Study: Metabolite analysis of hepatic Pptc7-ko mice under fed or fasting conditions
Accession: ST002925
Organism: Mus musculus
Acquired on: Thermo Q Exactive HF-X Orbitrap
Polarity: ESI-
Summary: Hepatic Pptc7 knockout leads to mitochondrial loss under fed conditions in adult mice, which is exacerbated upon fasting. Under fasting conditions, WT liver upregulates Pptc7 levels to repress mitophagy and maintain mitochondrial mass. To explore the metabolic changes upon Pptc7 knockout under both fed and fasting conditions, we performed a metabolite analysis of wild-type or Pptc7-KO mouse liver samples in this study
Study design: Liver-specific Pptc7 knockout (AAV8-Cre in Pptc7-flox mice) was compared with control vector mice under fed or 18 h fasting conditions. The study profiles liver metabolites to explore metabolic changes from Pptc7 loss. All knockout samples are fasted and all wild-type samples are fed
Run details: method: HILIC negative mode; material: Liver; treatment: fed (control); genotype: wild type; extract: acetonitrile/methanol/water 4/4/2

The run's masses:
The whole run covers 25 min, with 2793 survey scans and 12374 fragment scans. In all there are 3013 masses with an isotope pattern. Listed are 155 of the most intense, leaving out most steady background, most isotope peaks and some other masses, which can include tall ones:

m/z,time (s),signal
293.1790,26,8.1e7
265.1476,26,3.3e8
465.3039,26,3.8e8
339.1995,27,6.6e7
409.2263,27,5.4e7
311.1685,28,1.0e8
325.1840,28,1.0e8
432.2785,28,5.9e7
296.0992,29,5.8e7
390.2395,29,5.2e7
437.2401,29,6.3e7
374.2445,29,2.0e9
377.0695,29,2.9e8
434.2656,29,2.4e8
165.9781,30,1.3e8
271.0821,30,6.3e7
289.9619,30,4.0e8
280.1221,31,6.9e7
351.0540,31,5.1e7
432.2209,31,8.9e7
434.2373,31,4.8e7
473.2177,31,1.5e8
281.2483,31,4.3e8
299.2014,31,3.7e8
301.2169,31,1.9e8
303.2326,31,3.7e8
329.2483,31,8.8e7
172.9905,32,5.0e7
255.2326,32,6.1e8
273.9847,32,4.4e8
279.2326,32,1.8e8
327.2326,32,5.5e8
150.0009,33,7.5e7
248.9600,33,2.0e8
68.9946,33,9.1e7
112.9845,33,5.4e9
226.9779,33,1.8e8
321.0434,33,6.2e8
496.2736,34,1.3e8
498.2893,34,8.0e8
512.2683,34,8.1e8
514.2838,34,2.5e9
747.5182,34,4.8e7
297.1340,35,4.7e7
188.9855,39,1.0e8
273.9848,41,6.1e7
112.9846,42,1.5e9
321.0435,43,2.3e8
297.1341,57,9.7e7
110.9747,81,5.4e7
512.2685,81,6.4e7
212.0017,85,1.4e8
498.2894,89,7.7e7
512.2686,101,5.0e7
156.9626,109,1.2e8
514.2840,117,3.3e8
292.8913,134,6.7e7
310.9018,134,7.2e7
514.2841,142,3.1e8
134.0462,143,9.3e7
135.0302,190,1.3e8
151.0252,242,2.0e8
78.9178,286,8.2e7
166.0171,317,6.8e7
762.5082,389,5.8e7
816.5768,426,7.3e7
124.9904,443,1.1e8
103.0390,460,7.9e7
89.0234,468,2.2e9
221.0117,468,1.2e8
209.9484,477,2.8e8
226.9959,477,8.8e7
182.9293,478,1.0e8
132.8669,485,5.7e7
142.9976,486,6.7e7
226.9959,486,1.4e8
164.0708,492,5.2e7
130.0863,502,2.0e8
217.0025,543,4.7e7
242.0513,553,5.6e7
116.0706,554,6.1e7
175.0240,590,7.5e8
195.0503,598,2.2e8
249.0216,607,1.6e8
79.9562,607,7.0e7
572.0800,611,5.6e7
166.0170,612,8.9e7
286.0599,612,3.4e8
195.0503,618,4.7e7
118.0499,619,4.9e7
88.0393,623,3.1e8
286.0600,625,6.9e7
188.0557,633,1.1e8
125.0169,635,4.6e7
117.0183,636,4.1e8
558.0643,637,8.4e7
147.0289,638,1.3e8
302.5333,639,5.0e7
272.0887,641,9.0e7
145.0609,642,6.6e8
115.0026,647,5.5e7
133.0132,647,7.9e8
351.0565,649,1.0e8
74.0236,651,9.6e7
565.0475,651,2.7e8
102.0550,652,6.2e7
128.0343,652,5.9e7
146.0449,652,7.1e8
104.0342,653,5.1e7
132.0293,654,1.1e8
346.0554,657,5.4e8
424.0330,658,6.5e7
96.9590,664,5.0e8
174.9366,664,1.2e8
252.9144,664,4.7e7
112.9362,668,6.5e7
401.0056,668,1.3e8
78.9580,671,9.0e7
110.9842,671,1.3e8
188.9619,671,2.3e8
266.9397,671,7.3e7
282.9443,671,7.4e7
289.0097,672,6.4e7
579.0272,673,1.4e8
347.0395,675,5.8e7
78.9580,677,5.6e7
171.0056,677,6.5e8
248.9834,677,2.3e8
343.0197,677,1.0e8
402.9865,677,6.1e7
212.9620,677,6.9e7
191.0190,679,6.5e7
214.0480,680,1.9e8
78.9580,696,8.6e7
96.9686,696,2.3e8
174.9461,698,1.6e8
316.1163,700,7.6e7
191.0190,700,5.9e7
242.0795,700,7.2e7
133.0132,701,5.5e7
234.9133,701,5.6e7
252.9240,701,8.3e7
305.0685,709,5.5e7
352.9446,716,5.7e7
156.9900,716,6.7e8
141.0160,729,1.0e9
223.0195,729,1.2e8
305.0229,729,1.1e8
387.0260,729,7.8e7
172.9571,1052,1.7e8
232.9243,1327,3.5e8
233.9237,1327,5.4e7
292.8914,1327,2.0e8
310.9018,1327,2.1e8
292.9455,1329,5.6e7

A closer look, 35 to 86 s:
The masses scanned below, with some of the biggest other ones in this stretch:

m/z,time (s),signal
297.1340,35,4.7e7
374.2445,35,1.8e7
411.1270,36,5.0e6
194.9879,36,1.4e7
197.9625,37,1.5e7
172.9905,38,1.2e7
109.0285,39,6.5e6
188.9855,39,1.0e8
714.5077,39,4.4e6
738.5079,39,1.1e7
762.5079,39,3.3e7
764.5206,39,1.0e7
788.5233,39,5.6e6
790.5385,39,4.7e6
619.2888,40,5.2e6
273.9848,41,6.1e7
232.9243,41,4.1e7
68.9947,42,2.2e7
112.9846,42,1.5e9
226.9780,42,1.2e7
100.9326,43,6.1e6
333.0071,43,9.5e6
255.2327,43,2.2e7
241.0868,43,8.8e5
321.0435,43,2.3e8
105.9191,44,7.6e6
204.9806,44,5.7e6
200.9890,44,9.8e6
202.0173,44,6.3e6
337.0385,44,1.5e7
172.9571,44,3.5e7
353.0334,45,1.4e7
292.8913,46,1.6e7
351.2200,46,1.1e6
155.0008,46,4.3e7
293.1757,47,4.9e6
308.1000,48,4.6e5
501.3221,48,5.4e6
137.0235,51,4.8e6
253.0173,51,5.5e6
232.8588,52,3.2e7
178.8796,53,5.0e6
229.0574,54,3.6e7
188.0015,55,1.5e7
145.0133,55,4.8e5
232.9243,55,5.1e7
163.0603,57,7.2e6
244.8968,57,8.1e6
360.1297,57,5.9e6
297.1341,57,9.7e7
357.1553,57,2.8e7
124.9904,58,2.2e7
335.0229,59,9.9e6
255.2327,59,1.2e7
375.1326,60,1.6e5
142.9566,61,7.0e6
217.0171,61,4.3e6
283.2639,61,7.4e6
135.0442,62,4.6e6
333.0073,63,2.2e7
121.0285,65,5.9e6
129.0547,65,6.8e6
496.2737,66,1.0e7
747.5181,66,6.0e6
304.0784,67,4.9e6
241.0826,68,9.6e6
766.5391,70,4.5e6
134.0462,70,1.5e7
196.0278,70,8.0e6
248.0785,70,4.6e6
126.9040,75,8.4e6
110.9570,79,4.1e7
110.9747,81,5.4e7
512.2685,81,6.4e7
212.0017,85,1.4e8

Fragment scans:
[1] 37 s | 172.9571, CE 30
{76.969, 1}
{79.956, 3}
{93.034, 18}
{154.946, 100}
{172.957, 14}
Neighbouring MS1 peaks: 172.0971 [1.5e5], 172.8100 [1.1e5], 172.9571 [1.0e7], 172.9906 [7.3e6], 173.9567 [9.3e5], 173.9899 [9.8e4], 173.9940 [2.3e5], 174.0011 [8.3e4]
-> Likely inorganic or metal-containing ion.

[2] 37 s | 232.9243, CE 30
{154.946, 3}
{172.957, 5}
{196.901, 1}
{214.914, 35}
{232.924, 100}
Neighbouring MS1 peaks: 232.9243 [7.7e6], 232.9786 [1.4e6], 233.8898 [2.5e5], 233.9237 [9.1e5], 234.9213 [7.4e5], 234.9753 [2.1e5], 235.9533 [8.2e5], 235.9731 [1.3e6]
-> Likely inorganic or metal-containing ion.

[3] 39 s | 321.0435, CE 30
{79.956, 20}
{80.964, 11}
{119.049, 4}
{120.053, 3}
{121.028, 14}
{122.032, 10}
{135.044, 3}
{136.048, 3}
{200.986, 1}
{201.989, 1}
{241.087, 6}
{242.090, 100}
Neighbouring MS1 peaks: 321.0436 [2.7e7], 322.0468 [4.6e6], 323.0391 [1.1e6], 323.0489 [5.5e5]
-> Likely formula C15H14O6S ([M-H]-, ion C15H13O6S-). Some main peaks are unassigned, so the spectrum may be mixed.

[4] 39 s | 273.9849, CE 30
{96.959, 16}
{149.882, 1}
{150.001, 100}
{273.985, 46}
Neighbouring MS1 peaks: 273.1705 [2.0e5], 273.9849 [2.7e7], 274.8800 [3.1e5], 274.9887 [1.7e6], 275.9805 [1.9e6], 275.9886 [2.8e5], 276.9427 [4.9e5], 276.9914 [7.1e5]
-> Likely formula C9H9NO5S2 ([M-H]-, ion C9H8NO5S2-).
Possible structures for C9H9NO5S2 [M-H]- (probability): O=c1c2ccccc2sn1CCOS(=O)(=O)O (in silico): 0.08 | O=c1sc2ccccc2n1CCOS(=O)(=O)O (in silico): 0.05 | other: 0.87
Peak formulas, by exact mass: 96.959 HO4S- loss of C9H7NOS | 150.001 C7H4NOS- loss of C2H4O4S | 273.985 C9H8NO5S2- (precursor)

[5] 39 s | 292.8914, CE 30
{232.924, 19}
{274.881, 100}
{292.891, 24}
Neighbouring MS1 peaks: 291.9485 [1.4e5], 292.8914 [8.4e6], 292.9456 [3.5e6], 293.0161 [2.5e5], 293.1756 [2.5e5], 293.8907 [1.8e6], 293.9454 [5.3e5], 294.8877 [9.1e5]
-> Likely inorganic or metal-containing ion. This scan alone may not settle the call.

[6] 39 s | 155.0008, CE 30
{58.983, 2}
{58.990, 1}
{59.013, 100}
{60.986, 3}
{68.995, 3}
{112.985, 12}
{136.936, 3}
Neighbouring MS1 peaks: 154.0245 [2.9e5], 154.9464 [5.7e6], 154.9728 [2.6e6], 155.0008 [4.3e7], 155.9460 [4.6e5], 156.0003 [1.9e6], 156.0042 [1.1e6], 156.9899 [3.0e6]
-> Ranked ion formulas (unconfirmed): C3H7O5S- 0.62. Top candidate: [M-H]- of C3H8O5S.

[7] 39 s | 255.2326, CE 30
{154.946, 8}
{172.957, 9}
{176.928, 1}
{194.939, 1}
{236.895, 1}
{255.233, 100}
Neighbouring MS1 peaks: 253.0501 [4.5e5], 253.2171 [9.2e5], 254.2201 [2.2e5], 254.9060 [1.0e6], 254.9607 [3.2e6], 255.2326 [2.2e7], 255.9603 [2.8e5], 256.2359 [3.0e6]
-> Likely formula C16H32O2 ([M-H]-, ion C16H31O2-).

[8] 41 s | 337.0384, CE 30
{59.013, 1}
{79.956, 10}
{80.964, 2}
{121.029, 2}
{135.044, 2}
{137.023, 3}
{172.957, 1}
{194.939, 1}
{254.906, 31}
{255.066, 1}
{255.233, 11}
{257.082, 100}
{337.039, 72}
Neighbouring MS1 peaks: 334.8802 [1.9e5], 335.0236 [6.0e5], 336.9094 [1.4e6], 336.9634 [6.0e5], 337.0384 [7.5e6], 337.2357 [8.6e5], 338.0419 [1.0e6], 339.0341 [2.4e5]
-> Likely formula C15H14O7S ([M-H]-, ion C15H13O7S-).
Peak formulas, by exact mass: 257.082 C15H13O4- loss of SO3 | 337.039 C15H13O7S- (precursor)

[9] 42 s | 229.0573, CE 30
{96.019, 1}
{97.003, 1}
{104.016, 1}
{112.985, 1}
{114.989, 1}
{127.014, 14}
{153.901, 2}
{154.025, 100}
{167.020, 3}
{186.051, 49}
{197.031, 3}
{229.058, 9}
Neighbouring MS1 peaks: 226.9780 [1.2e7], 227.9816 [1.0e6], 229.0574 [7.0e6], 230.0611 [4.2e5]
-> Likely formula C7H10N4O5 ([M-H]-, ion C7H9N4O5-).
Possible structures for C7H10N4O5 [M-H]- (probability): 4,5-dimethoxy-7,9-dihydro-3H-purine-2,6,8-trione, COC12NC(=O)NC(=O)C1(OC)NC(=O)N2: 0.36 | (5-methoxy-1-methyl-2,4,6-trioxo-1,3-diazinan-5-yl)urea, COC1(NC(N)=O)C(=O)NC(=O)N(C)C1=O: 0.04 | 1-(5-methoxy-2,4,6-trioxo-1,3-diazinan-5-yl)-3-methylurea, CNC(=O)NC1(OC)C(=O)NC(=O)NC1=O: 0.03 | other: 0.57
Peak formulas, by exact mass: 127.014 C4H3N2O3- loss of C3H6N2O2 | 154.025 C5H4N3O3- loss of C2H5NO2 | 186.051 C6H8N3O4- loss of HNCO | 229.058 C7H9N4O5- (precursor)

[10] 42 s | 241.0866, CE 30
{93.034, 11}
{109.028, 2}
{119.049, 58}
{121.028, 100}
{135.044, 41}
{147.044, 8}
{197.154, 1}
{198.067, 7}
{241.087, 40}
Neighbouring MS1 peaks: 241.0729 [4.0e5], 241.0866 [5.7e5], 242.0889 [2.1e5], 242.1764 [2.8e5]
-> Ion formula C15H13O3-; adduct and structure open.
Peak formulas, by exact mass: 93.034 C6H5O- loss of C9H8O2 | 119.049 C8H7O- loss of C7H6O2 | 121.028 C7H5O2- loss of C8H8O | 135.044 C8H7O2- loss of C7H6O | 147.044 C9H7O2- loss of C6H6O | 241.087 C15H13O3- (precursor)

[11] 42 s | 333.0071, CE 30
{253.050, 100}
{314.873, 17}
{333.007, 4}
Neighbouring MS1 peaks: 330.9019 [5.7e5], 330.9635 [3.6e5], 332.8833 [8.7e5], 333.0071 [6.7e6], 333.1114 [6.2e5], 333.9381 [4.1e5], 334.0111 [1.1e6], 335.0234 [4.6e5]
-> Likely formula C15H10O7S ([M-H]-, ion C15H9O7S-).
Peak formulas, by exact mass: 253.050 C15H9O4- loss of SO3 | 333.007 C15H9O7S- (precursor)

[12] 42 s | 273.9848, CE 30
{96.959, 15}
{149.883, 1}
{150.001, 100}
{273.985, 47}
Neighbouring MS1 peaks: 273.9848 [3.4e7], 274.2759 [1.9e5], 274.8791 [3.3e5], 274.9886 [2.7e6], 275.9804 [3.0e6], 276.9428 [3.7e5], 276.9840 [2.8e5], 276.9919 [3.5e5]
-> Likely formula C9H9NO5S2 ([M-H]-, ion C9H8NO5S2-).
Possible structures for C9H9NO5S2 [M-H]- (probability): O=c1c2ccccc2sn1CCOS(=O)(=O)O (in silico): 0.08 | O=c1sc2ccccc2n1CCOS(=O)(=O)O (in silico): 0.05 | other: 0.87
Peak formulas, by exact mass: 96.959 HO4S- loss of C9H7NOS | 150.001 C7H4NOS- loss of C2H4O4S | 273.985 C9H8NO5S2- (precursor)

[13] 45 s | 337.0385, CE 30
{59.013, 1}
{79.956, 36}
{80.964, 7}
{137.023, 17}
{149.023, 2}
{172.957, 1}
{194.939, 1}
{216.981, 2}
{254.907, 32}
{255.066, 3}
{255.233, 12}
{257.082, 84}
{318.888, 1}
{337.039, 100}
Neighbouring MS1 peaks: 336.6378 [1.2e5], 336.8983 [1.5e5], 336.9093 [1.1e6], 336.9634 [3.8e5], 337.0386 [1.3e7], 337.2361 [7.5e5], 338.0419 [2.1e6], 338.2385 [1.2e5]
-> Likely formula C15H14O7S ([M-H]-, ion C15H13O7S-).

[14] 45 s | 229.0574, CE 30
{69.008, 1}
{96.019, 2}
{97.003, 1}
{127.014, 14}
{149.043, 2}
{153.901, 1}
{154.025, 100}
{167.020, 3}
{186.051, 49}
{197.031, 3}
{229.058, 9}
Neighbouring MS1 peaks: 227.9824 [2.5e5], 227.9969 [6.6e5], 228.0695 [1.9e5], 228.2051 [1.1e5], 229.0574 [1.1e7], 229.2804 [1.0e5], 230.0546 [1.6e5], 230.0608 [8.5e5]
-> Likely formula C7H10N4O5 ([M-H]-, ion C7H9N4O5-).
Possible structures for C7H10N4O5 [M-H]- (probability): 4,5-dimethoxy-7,9-dihydro-3H-purine-2,6,8-trione, COC12NC(=O)NC(=O)C1(OC)NC(=O)N2: 0.36 | (5-methoxy-1-methyl-2,4,6-trioxo-1,3-diazinan-5-yl)urea, COC1(NC(N)=O)C(=O)NC(=O)N(C)C1=O: 0.04 | 1-(5-methoxy-2,4,6-trioxo-1,3-diazinan-5-yl)-3-methylurea, CNC(=O)NC1(OC)C(=O)NC(=O)NC1=O: 0.03 | other: 0.57
Peak formulas, by exact mass: 127.014 C4H3N2O3- loss of C3H6N2O2 | 154.025 C5H4N3O3- loss of C2H5NO2 | 186.051 C6H8N3O4- loss of HNCO | 229.058 C7H9N4O5- (precursor)

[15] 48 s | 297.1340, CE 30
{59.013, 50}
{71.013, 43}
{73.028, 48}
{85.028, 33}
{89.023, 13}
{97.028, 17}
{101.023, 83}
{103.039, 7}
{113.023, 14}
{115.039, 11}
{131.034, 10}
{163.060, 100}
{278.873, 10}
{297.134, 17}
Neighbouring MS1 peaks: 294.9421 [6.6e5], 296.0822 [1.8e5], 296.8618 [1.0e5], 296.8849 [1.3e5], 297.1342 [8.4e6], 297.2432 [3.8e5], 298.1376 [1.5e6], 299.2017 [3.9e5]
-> Likely formula C15H22O6 ([M-H]-, ion C15H21O6-).
Peak formulas, by exact mass: 59.013 C2H3O2- | 71.013 C3H3O2- | 73.028 C3H5O2- | 85.028 C4H5O2- | 89.023 C3H5O3- | 97.028 C5H5O2- | 101.023 C4H5O3- loss of C11H16O3 | 103.039 C4H7O3- loss of C11H14O3 | 113.023 C5H5O3- loss of C10H16O3 | 115.039 C5H7O3- loss of C10H14O3 | 131.034 C5H7O4- loss of C10H14O2 | 163.060 C6H11O5- loss of C9H10O | 297.134 C15H21O6- (precursor)

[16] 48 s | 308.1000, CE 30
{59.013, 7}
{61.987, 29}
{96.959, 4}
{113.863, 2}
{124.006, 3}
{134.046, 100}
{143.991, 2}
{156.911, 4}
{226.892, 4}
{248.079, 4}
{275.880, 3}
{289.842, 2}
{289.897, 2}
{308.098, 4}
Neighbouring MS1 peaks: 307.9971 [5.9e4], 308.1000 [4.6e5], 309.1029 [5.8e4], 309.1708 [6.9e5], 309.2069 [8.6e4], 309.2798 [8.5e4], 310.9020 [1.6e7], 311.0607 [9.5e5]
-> Ion formula C12H14N5O5-; adduct and structure open.
Peak formulas, by exact mass: 59.013 C2H3O2- | 134.046 C5H4N5- loss of C7H10O5 | 308.098 C12H14N5O5- (precursor)

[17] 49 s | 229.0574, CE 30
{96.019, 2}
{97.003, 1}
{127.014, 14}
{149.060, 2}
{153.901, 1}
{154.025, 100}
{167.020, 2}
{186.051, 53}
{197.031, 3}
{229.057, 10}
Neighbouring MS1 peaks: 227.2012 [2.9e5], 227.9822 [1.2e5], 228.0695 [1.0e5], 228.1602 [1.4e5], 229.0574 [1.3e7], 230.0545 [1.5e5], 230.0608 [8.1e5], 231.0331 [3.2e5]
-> Likely formula C7H10N4O5 ([M-H]-, ion C7H9N4O5-).
Possible structures for C7H10N4O5 [M-H]- (probability): 4,5-dimethoxy-7,9-dihydro-3H-purine-2,6,8-trione, COC12NC(=O)NC(=O)C1(OC)NC(=O)N2: 0.36 | (5-methoxy-1-methyl-2,4,6-trioxo-1,3-diazinan-5-yl)urea, COC1(NC(N)=O)C(=O)NC(=O)N(C)C1=O: 0.04 | 1-(5-methoxy-2,4,6-trioxo-1,3-diazinan-5-yl)-3-methylurea, CNC(=O)NC1(OC)C(=O)NC(=O)NC1=O: 0.03 | other: 0.57
Peak formulas, by exact mass: 127.014 C4H3N2O3- loss of C3H6N2O2 | 154.025 C5H4N3O3- loss of C2H5NO2 | 186.051 C6H8N3O4- loss of HNCO | 229.057 C7H9N4O5- (precursor)

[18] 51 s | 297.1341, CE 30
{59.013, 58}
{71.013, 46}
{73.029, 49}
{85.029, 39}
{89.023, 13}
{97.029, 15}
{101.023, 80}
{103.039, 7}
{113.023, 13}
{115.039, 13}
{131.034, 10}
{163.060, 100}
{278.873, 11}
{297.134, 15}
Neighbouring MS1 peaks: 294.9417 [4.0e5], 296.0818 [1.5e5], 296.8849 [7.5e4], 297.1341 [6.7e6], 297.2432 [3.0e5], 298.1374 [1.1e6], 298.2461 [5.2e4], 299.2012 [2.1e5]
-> Likely formula C15H22O6 ([M-H]-, ion C15H21O6-).
Peak formulas, by exact mass: 59.013 C2H3O2- | 71.013 C3H3O2- | 73.029 C3H5O2- | 85.029 C4H5O2- | 89.023 C3H5O3- | 97.029 C5H5O2- | 101.023 C4H5O3- loss of C11H16O3 | 103.039 C4H7O3- loss of C11H14O3 | 113.023 C5H5O3- loss of C10H16O3 | 115.039 C5H7O3- loss of C10H14O3 | 131.034 C5H7O4- loss of C10H14O2 | 163.060 C6H11O5- loss of C9H10O | 297.134 C15H21O6- (precursor)

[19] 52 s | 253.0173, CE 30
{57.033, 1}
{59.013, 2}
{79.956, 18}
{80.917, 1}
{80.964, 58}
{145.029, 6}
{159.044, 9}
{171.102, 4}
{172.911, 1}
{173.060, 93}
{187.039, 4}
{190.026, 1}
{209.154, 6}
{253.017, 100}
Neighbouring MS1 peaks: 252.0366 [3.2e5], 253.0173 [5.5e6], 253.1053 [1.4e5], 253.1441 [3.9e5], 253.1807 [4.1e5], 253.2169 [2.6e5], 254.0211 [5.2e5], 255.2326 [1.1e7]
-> Likely formula C11H10O5S ([M-H]-, ion C11H9O5S-).
Possible structures for C11H10O5S [M-H]- (probability): Cc1cc(OS(=O)(=O)O)c2ccccc2c1O (in silico): 0.15 | 1,4-dihydroxy-3-methylnaphthalene-2-sulfonic acid, Cc1c(S(=O)(=O)O)c(O)c2ccccc2c1O: 0.06 | menadione sulfonic acid, CC1(S(=O)(=O)O)CC(=O)c2ccccc2C1=O: 0.04 | (4-hydroxy-2-methylnaphthalen-1-yl) hydrogen sulfate, Cc1cc(O)c2ccccc2c1OS(=O)(=O)O (in silico): 0.03 | other: 0.72
Peak formulas, by exact mass: 80.964 HO3S- loss of C11H8O2 | 145.029 C9H5O2- loss of C2H4O3S | 159.044 C10H7O2- loss of CH2O3S | 173.060 C11H9O2- loss of SO3 | 187.039 C11H7O3- loss of H2O2S | 253.017 C11H9O5S- (precursor)

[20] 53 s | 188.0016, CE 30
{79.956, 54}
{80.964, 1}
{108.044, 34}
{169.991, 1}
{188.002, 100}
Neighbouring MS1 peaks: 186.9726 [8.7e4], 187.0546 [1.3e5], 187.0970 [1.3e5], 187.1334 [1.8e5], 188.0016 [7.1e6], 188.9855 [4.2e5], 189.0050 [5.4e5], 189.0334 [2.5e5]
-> Likely formula C6H7NO4S ([M-H]-, ion C6H6NO4S-).
Possible structures for C6H7NO4S [M-H]- (probability): 2-Aminophenyl sulfate, Nc1ccccc1OS(=O)(=O)O: 0.09 | 2-aminophenol-4-sulfonic acid, Nc1cc(S(=O)(=O)O)ccc1O: 0.05 | other: 0.86
Peak formulas, by exact mass: 108.044 C6H6NO- loss of SO3 | 188.002 C6H6NO4S- (precursor)

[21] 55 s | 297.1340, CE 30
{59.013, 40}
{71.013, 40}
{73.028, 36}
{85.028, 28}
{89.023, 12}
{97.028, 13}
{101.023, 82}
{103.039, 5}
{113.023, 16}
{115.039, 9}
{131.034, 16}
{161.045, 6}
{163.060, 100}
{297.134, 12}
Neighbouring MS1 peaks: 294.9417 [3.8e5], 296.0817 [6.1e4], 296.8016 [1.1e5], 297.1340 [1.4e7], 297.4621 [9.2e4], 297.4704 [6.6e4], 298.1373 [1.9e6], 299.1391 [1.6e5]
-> Ion formula C15H21O6-; adduct and structure open.
Peak formulas, by exact mass: 59.013 C2H3O2- | 71.013 C3H3O2- | 73.028 C3H5O2- | 85.028 C4H5O2- | 89.023 C3H5O3- | 97.028 C5H5O2- | 101.023 C4H5O3- loss of C11H16O3 | 103.039 C4H7O3- loss of C11H14O3 | 113.023 C5H5O3- loss of C10H16O3 | 115.039 C5H7O3- loss of C10H14O3 | 131.034 C5H7O4- loss of C10H14O2 | 161.045 C6H9O5- loss of C9H12O | 163.060 C6H11O5- loss of C9H10O | 297.134 C15H21O6- (precursor)

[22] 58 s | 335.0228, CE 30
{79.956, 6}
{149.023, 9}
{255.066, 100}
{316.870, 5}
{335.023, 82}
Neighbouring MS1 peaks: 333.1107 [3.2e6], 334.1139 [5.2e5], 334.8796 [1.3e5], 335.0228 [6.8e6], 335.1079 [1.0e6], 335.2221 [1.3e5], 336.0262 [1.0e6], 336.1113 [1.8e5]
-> Likely formula C15H12O7S ([M-H]-, ion C15H11O7S-).
Possible structures for C15H12O7S [M-H]- (probability): O=C1c2ccc(O)cc2OCC1c1ccc(OS(=O)(=O)O)cc1 (in silico): 0.14 | other: 0.86
Peak formulas, by exact mass: 149.023 C8H5O3- loss of C7H6O4S | 255.066 C15H11O4- loss of SO3 | 335.023 C15H11O7S- (precursor)

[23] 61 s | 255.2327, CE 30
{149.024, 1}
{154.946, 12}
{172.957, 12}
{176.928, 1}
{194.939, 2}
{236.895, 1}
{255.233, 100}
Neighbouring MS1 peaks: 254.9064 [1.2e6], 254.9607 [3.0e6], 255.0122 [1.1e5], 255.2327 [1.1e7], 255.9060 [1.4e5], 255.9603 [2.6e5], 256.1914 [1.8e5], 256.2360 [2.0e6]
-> Likely formula C16H32O2 ([M-H]-, ion C16H31O2-).

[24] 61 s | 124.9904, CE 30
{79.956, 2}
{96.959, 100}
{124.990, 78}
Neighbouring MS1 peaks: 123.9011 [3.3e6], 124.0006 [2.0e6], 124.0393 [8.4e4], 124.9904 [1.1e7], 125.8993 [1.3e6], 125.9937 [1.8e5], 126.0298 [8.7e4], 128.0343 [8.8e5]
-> Likely formula C2H6O4S ([M-H]-, ion C2H5O4S-). This scan alone may not settle the call.
Possible structures for C2H6O4S [M-H]- (probability): Isethionic acid, O=S(=O)(O)CCO: 0.39 | Ethyl sulfate, CCOS(=O)(=O)O: 0.15 | other: 0.46
Peak formulas, by exact mass: 96.959 HO4S- loss of C2H4 | 124.990 C2H5O4S- (precursor)

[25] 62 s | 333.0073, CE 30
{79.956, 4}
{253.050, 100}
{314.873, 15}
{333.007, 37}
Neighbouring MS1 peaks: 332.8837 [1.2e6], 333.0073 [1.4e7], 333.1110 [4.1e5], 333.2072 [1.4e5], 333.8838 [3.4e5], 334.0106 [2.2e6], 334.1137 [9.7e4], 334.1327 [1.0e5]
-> Likely formula C15H10O7S ([M-H]-, ion C15H9O7S-).
Peak formulas, by exact mass: 253.050 C15H9O4- loss of SO3 | 333.007 C15H9O7S- (precursor)

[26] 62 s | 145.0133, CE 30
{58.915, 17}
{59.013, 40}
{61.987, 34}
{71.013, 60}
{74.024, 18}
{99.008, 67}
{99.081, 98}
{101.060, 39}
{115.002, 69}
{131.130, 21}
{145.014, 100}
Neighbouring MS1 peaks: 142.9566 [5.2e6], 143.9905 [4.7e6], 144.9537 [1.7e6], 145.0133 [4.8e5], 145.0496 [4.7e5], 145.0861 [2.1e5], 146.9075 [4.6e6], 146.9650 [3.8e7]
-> Ion formula C5H5O5-; adduct and structure open. The spectrum may be mixed.
Peak formulas, by exact mass: 59.013 C2H3O2- loss of C3H2O3 | 71.013 C3H3O2- loss of C2H2O3 | 99.008 C4H3O3- loss of CH2O2 | 115.002 C4H3O4- loss of CH2O | 145.014 C5H5O5- (precursor)

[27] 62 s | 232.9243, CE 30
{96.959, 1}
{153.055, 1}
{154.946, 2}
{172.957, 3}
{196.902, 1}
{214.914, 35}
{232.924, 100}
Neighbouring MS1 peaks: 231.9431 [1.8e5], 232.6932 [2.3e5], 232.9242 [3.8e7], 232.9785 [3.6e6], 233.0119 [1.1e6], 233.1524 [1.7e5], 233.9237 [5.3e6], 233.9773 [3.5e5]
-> Likely inorganic or metal-containing ion.

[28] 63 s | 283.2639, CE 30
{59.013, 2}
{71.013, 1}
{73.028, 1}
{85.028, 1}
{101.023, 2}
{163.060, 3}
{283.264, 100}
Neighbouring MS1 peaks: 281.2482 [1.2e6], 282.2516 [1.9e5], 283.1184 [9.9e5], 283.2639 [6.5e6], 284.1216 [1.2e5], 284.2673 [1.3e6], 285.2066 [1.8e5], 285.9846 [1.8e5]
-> Likely formula C18H36O2 ([M-H]-, ion C18H35O2-).

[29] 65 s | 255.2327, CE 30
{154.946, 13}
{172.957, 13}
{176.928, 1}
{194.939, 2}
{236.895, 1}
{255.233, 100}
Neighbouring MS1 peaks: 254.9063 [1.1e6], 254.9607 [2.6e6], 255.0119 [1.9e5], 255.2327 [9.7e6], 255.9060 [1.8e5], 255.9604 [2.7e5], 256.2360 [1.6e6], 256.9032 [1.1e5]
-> Likely formula C16H32O2 ([M-H]-, ion C16H31O2-).

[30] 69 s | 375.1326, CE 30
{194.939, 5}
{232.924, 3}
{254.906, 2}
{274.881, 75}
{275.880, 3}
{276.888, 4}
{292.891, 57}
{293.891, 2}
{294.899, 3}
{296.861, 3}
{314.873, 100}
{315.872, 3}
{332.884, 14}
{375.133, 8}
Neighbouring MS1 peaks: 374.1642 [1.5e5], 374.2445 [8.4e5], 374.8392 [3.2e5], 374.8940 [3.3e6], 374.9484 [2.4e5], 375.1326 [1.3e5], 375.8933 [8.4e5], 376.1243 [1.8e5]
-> Ion formula C17H19N4O6-; adduct and structure open. Some main peaks are unassigned, so the spectrum may be mixed. The spectrum may be mixed.

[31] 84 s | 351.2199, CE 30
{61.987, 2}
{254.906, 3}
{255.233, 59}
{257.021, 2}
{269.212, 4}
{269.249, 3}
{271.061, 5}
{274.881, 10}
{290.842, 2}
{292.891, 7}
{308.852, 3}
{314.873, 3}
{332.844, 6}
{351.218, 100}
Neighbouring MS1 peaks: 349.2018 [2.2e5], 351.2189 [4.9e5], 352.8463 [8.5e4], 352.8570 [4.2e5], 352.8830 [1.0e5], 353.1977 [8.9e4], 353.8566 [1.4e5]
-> Ranked ion formulas (unconfirmed): C17H35O5S- 0.24.

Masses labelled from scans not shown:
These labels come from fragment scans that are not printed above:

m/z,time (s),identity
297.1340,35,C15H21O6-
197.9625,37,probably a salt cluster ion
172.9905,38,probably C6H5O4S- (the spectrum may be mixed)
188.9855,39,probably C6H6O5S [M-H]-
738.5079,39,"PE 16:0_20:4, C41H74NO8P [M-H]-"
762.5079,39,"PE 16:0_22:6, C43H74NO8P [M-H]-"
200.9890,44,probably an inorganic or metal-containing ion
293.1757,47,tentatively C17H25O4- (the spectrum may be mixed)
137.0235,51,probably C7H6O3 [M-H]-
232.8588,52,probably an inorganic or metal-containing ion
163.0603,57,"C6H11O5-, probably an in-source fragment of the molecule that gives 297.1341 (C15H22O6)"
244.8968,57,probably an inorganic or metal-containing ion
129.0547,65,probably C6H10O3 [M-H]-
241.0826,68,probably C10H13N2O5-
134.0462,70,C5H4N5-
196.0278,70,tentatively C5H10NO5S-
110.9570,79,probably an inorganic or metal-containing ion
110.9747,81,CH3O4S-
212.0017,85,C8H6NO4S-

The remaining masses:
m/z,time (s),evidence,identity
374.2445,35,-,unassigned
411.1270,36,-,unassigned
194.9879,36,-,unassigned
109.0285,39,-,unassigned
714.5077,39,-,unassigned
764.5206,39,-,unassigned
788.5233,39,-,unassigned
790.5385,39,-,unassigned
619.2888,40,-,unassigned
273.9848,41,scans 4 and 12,probably C9H9NO5S2 [M-H]-
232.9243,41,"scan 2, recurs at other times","probably an inorganic or metal-containing ion (perhaps background, or a peak's tail)"
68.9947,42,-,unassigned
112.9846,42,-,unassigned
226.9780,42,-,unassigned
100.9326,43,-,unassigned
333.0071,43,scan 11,probably C15H10O7S [M-H]-
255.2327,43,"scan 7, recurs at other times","probably C16H32O2 [M-H]- (perhaps background, or a peak's tail)"
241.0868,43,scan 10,C15H13O3-
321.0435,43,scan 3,probably C15H14O6S [M-H]- (the spectrum may be mixed)
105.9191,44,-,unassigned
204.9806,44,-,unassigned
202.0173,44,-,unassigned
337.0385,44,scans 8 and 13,probably C15H14O7S [M-H]-
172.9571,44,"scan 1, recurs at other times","probably an inorganic or metal-containing ion (perhaps background, or a peak's tail)"
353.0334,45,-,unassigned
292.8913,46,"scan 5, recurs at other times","probably an inorganic or metal-containing ion (perhaps background, or a peak's tail)"
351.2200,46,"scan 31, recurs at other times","unassigned (perhaps background, or a peak's tail)"
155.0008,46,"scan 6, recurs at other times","unassigned (perhaps background, or a peak's tail)"
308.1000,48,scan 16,C12H14N5O5-
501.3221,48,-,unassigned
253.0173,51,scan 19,probably C11H10O5S [M-H]-
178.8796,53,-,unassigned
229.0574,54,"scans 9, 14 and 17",probably C7H10N4O5 [M-H]-
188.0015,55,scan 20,probably C6H7NO4S [M-H]-
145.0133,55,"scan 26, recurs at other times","C5H5O5- (the spectrum may be mixed) (perhaps background, or a peak's tail)"
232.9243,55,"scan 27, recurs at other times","probably an inorganic or metal-containing ion (perhaps background, or a peak's tail)"
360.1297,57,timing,probably [M+NO3]- of the molecule that gives 297.1341 (C15H22O6)
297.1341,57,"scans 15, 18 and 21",probably C15H22O6 [M-H]-
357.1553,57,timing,probably [M+CH3COO]- of the molecule that gives 297.1341 (C15H22O6)
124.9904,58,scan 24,probably C2H6O4S [M-H]-
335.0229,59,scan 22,probably C15H12O7S [M-H]-
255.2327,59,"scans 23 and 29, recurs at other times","probably C16H32O2 [M-H]- (perhaps background, or a peak's tail)"
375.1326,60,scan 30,probably C17H19N4O6- (the spectrum may be mixed)
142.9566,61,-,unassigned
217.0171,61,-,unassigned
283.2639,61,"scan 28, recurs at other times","probably C18H36O2 [M-H]- (perhaps background, or a peak's tail)"
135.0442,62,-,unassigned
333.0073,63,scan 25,probably C15H10O7S [M-H]-
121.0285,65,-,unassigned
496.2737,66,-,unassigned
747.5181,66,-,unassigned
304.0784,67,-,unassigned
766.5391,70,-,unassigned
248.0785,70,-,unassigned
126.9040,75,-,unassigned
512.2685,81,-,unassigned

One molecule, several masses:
- At 57 s, 4 masses probably come from one molecule, C15H22O6: 297.1341 [M-H]-, 357.1553 [M+CH3COO]-, 360.1297 [M+NO3]- and 163.0603 fragment.